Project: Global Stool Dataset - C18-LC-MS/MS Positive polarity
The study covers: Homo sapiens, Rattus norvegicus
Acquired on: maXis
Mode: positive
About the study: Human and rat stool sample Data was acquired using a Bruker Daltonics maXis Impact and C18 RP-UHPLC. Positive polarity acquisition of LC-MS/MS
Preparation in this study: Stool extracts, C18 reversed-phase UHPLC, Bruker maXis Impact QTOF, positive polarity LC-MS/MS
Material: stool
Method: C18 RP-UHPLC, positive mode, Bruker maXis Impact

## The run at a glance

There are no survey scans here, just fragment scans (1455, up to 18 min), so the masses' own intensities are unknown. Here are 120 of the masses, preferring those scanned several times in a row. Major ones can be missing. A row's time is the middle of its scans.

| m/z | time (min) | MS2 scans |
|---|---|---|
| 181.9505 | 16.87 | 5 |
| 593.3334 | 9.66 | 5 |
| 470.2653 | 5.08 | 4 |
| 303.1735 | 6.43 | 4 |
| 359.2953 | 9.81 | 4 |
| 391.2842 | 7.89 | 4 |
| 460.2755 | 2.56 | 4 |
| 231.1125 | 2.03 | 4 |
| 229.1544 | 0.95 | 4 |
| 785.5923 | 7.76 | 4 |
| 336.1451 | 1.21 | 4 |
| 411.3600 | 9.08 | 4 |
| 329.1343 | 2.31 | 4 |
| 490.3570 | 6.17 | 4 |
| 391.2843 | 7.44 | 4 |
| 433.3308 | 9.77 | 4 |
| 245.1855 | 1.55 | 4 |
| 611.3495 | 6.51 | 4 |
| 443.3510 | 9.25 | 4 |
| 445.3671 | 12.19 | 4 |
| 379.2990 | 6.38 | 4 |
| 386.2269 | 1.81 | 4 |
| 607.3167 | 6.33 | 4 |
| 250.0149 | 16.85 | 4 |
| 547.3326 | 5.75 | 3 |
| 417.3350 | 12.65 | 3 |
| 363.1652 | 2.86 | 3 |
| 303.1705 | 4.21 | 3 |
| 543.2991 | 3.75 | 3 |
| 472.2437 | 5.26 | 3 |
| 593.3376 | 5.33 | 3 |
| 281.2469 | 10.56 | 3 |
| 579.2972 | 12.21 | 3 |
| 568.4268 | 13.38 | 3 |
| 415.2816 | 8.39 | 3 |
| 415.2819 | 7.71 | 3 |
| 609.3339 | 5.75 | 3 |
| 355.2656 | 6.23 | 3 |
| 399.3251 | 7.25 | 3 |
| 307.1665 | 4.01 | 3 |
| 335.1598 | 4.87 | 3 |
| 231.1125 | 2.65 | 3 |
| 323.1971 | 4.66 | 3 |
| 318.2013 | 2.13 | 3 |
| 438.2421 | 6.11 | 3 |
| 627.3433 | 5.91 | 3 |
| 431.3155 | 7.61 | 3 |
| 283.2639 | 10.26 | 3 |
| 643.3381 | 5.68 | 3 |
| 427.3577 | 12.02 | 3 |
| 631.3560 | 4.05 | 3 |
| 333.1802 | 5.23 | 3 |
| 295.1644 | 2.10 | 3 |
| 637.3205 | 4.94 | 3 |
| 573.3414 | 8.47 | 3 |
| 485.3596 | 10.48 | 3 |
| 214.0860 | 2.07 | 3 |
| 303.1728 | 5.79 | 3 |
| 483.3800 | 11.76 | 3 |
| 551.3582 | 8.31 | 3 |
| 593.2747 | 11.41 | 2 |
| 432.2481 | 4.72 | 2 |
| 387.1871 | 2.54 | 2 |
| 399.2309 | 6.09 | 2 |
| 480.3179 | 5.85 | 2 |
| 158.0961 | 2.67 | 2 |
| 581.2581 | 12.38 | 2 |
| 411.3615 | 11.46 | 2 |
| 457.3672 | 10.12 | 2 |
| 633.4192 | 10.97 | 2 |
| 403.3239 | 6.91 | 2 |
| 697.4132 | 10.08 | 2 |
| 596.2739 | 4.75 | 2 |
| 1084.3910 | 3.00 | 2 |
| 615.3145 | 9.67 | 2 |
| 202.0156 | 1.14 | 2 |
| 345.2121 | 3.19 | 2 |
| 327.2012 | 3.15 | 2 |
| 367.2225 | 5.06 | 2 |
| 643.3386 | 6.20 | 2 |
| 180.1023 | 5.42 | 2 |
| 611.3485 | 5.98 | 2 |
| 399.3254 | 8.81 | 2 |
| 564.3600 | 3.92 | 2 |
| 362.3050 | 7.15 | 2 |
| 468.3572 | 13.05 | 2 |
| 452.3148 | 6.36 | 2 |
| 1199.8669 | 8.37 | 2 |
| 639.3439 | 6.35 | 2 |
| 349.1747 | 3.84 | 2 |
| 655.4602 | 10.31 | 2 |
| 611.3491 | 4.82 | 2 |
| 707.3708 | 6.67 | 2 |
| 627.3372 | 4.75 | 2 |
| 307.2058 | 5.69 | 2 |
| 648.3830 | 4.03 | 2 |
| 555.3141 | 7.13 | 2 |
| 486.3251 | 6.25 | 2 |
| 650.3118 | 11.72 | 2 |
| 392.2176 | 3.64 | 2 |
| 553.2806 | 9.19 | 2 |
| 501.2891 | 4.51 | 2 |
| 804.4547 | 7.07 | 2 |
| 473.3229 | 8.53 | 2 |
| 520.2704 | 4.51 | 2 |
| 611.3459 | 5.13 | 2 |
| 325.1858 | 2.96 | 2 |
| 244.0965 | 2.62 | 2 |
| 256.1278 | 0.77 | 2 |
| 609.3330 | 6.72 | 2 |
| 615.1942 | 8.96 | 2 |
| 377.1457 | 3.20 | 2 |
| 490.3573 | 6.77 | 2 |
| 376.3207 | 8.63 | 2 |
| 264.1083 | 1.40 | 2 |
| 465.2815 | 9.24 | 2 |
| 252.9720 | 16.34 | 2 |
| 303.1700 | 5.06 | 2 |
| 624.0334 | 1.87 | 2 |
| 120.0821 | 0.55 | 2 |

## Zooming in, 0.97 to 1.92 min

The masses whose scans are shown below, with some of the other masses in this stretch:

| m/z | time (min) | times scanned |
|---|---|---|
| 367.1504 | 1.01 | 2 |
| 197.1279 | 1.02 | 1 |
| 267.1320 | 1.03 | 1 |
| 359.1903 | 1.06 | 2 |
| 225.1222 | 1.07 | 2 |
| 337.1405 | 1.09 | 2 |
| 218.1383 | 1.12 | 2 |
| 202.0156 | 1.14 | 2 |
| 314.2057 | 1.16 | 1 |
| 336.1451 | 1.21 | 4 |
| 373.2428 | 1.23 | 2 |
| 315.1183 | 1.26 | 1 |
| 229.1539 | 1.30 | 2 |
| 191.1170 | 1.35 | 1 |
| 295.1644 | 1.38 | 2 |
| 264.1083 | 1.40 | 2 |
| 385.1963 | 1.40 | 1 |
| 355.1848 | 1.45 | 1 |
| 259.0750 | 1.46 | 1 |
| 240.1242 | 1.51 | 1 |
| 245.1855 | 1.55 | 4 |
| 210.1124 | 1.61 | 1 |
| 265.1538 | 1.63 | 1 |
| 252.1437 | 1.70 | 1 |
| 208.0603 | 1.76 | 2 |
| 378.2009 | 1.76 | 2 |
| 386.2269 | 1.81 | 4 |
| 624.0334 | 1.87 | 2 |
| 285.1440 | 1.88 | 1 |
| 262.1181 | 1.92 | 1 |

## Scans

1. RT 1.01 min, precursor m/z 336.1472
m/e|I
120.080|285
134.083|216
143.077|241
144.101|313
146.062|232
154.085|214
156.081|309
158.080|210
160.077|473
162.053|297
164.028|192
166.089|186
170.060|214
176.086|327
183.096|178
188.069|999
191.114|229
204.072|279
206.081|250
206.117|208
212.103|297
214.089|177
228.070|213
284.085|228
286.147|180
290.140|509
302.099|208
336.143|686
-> Mass differences fit CH2O2 to 290.140. Low-mass fragments fit 158.080 C7H12NO3+, 144.101 C7H14NO2+. No formula scored well. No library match.

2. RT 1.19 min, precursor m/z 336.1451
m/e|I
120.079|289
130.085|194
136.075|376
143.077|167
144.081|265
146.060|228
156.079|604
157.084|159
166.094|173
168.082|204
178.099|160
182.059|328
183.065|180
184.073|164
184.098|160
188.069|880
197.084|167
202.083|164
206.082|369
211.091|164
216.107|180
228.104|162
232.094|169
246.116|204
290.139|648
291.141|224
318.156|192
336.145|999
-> Mass differences fit CH2O2 to 290.139. Low-mass fragments fit 144.081 C10H10N+, 136.075 C8H10NO+. No formula scored well. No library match.

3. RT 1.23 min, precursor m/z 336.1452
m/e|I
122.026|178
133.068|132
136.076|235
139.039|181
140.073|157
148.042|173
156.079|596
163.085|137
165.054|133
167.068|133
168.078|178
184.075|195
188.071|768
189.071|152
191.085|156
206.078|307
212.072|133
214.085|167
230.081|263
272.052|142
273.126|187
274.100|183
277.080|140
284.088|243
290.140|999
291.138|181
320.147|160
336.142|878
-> Mass differences fit CH2O2 to 290.140. No formula scored well. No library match.

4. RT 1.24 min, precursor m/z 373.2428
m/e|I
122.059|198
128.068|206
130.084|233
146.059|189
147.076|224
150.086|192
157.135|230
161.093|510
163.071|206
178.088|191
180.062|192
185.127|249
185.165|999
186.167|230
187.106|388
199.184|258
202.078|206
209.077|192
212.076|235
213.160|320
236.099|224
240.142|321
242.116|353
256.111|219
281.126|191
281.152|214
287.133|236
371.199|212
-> Low-mass fragments fit 147.076 C5H11N2O3+. No formula scored well. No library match.

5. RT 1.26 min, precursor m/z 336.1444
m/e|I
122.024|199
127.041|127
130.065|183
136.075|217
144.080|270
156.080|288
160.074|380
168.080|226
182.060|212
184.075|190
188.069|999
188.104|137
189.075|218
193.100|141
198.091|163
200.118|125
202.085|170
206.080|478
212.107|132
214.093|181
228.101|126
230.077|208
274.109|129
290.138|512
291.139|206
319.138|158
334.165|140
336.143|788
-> Mass differences fit CH2O2 to 290.138, C6H12O6 to 156.080. Low-mass fragments fit 144.080 C10H10N+, 130.065 C9H8N+. No formula scored well. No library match.

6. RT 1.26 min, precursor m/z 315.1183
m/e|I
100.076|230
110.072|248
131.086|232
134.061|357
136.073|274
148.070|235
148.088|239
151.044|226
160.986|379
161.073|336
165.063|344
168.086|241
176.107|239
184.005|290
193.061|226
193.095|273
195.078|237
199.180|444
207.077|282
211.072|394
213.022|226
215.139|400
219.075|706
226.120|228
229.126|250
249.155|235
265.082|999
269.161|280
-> Best ion formula, uncertain: C13H19N2O7+. The call may need more than this one scan.

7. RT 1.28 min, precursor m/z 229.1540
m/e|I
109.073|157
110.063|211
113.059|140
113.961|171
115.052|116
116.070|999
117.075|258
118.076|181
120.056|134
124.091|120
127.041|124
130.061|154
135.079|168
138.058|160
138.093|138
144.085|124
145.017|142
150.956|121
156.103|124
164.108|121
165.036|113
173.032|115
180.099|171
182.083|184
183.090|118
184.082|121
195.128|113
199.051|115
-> Best ion formula, uncertain: C11H21N2O3+. A better scan would help confirm this. Some main peaks are unassigned, so the spectrum may be mixed.

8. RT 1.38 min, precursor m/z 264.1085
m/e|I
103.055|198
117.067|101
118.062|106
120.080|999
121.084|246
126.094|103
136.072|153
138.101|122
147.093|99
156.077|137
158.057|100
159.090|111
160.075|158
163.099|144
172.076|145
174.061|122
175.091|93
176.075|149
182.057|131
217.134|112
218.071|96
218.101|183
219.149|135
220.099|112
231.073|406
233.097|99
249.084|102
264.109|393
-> Low-mass fragments fit 120.080 C8H10N+. No formula scored well. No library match.

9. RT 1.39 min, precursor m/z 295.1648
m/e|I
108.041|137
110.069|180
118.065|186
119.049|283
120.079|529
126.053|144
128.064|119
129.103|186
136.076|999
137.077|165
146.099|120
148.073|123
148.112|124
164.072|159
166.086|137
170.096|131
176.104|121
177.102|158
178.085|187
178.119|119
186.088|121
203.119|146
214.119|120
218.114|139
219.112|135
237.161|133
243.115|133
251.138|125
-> Best ion formula, uncertain: C15H23N2O4+. Estimated probability 0.56.
Peaks:
  251.138 C13H19N2O3+ (C2H4O lost)
  219.112 C12H15N2O2+ (C3H8O2 lost)
  178.085 C10H12NO2+ (C5H11NO2 lost)
  177.102 C10H13N2O+ (C5H10O3 lost)
  170.096 C12H12N+
  166.086 C9H12NO2+ (C6H11NO2 lost)
  148.112 C10H14N+ (C5H9NO4 lost)
  136.076 C8H10NO+ (C7H13NO3 lost)
  129.103 C6H13N2O+ (C9H10O3 lost)
  119.049 C8H7O+ (C7H16N2O3 lost)
  118.065 C8H8N+ (C7H15NO4 lost)

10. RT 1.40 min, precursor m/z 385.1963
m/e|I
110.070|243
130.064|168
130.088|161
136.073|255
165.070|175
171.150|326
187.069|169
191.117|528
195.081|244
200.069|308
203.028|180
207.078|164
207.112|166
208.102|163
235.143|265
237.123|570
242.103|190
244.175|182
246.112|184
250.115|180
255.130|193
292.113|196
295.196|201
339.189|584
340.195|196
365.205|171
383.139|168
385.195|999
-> Mass differences fit CH2O2 to 339.189. No formula scored well. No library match.

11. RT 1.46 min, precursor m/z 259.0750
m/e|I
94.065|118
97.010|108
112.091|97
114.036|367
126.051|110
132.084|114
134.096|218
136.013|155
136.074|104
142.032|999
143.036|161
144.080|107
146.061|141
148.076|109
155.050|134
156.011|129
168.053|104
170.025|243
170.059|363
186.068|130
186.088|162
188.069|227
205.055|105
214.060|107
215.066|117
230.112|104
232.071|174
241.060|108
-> Low-mass fragments fit 134.096 C9H12N+, 94.065 C6H8N+. No formula scored well. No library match.

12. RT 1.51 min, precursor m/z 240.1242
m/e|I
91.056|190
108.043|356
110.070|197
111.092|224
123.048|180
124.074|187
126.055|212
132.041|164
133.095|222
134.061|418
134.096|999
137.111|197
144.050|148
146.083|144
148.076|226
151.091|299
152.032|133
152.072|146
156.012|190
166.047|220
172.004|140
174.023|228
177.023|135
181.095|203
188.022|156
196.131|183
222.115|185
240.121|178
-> Low-mass fragments fit 134.096 C9H12N+, 126.055 C6H8NO2+, 111.092 C6H11N2+. No formula scored well. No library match.

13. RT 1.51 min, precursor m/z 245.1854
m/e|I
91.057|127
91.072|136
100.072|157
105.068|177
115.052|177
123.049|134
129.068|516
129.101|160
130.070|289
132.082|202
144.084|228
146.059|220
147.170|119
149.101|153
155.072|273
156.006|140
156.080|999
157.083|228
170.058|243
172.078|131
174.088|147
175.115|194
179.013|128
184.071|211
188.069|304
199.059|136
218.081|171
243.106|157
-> No formula scored well. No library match.

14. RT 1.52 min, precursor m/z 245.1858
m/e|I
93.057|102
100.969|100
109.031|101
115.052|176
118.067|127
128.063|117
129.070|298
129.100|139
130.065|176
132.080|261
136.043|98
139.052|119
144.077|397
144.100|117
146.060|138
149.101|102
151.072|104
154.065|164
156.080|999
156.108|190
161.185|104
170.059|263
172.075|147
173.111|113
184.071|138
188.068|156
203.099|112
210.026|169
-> No formula scored well. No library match.

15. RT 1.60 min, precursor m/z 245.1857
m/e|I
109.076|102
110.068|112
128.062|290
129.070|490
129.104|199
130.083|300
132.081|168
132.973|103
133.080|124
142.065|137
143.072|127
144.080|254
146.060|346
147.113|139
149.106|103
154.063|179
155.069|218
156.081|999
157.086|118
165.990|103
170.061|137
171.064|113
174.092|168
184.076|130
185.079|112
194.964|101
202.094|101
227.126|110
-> Low-mass fragments fit 147.113 C6H15N2O2+. No formula scored well. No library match.

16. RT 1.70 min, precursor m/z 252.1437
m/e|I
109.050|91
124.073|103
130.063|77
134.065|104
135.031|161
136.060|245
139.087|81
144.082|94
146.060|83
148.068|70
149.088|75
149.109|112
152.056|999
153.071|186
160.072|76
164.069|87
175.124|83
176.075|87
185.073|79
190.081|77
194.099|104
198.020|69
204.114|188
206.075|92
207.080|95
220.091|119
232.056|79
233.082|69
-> No formula scored well. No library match.

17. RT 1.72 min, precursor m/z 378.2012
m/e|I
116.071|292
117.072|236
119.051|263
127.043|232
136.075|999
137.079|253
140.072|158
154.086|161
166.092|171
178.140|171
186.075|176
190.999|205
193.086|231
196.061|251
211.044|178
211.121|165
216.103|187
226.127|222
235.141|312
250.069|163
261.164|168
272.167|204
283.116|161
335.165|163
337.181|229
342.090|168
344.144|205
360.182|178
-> Best ion formula, uncertain: C19H28N3O5+. A better scan would help confirm this.

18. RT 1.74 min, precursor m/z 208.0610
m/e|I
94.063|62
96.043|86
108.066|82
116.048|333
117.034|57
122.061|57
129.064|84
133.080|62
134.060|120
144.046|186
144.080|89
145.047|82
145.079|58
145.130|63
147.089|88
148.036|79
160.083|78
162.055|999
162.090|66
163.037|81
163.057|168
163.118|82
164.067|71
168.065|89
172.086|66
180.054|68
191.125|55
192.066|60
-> Ion C10H10NO4+, likely [M+H]+ of C10H9NO4; structure open. A better scan would help confirm this. Estimated probability 0.90.
Possible structures for C10H9NO4 [M+H]+ (probability):
  2-(7-hydroxy-2-oxo-1,3-dihydroindol-3-yl)acetic acid, O=C(O)CC1C(=O)Nc2c(O)cccc21 (12%)
  2-(6-hydroxy-2-oxo-1,3-dihydroindol-3-yl)acetic acid, O=C(O)CC1C(=O)Nc2cc(O)ccc21 (4%)
  2-(5-hydroxy-2-oxo-1,3-dihydroindol-3-yl)acetic acid, O=C(O)CC1C(=O)Nc2ccc(O)cc21 (in silico) (3%)
  none of these (81%)
Peaks:
  162.055 C9H8NO2+ (CH2O2 lost)
  134.060 C8H8NO+ (C2H2O3 lost)
  122.061 C7H8NO+ (C3H2O3 lost)
  117.034 C8H5O+ (C2H5NO3 lost)
  116.048 C8H6N+ (C2H4O4 lost)

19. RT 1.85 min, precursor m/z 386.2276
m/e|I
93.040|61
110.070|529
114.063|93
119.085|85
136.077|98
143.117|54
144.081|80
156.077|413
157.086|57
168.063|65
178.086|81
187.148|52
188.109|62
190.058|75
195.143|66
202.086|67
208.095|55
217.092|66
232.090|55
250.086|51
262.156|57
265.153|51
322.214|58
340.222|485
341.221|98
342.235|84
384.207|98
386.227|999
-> Mass differences fit CH2O2 to 340.222. Low-mass fragments fit 119.085 C9H11+. No formula scored well. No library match.

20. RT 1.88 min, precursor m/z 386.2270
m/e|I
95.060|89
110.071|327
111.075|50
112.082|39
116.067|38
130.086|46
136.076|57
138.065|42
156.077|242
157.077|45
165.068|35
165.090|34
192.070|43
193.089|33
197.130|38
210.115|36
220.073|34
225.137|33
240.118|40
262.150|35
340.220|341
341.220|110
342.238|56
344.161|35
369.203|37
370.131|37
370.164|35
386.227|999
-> Mass differences fit CH2O2 to 340.220. Low-mass fragments fit 156.077 C6H10N3O2+, 136.076 C8H10NO+, 130.086 C6H12NO2+, 110.071 C5H8N3+, 95.060 C5H7N2+. No formula scored well. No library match.

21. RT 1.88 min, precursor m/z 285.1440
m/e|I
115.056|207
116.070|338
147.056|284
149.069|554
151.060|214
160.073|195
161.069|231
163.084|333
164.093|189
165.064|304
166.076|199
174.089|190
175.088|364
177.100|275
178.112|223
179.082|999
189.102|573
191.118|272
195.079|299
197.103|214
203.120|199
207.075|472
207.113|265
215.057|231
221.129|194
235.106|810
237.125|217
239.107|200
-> Best ion formula, uncertain: C13H21N2O5+.

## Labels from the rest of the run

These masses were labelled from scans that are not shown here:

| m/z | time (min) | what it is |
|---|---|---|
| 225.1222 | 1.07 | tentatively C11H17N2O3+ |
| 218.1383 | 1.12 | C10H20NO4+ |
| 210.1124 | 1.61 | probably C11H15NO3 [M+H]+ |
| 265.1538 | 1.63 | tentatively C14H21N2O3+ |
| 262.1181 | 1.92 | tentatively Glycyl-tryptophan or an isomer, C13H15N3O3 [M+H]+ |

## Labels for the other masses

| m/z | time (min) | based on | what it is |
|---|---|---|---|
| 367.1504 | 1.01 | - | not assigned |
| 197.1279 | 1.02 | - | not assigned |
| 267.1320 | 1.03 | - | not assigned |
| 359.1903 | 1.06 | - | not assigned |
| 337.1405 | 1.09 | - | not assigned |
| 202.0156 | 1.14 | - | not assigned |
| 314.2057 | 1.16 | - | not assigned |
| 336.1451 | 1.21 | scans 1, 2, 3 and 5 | not assigned |
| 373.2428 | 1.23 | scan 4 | not assigned |
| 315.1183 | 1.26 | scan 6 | tentatively C13H19N2O7+ |
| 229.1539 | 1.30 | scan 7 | tentatively C11H21N2O3+ (the spectrum may be mixed) |
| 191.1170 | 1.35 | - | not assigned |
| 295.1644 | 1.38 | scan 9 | tentatively C15H23N2O4+ |
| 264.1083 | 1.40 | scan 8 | not assigned |
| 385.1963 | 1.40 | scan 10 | not assigned |
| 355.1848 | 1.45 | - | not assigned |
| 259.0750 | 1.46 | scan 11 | not assigned |
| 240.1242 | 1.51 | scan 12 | not assigned |
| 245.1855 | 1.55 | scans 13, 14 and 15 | not assigned |
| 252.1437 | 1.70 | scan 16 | not assigned |
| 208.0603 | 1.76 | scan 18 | probably C10H9NO4 [M+H]+ |
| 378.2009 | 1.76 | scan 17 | tentatively C19H28N3O5+ |
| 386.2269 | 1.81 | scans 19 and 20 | not assigned |
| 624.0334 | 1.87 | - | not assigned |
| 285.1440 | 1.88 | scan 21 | tentatively C13H21N2O5+ |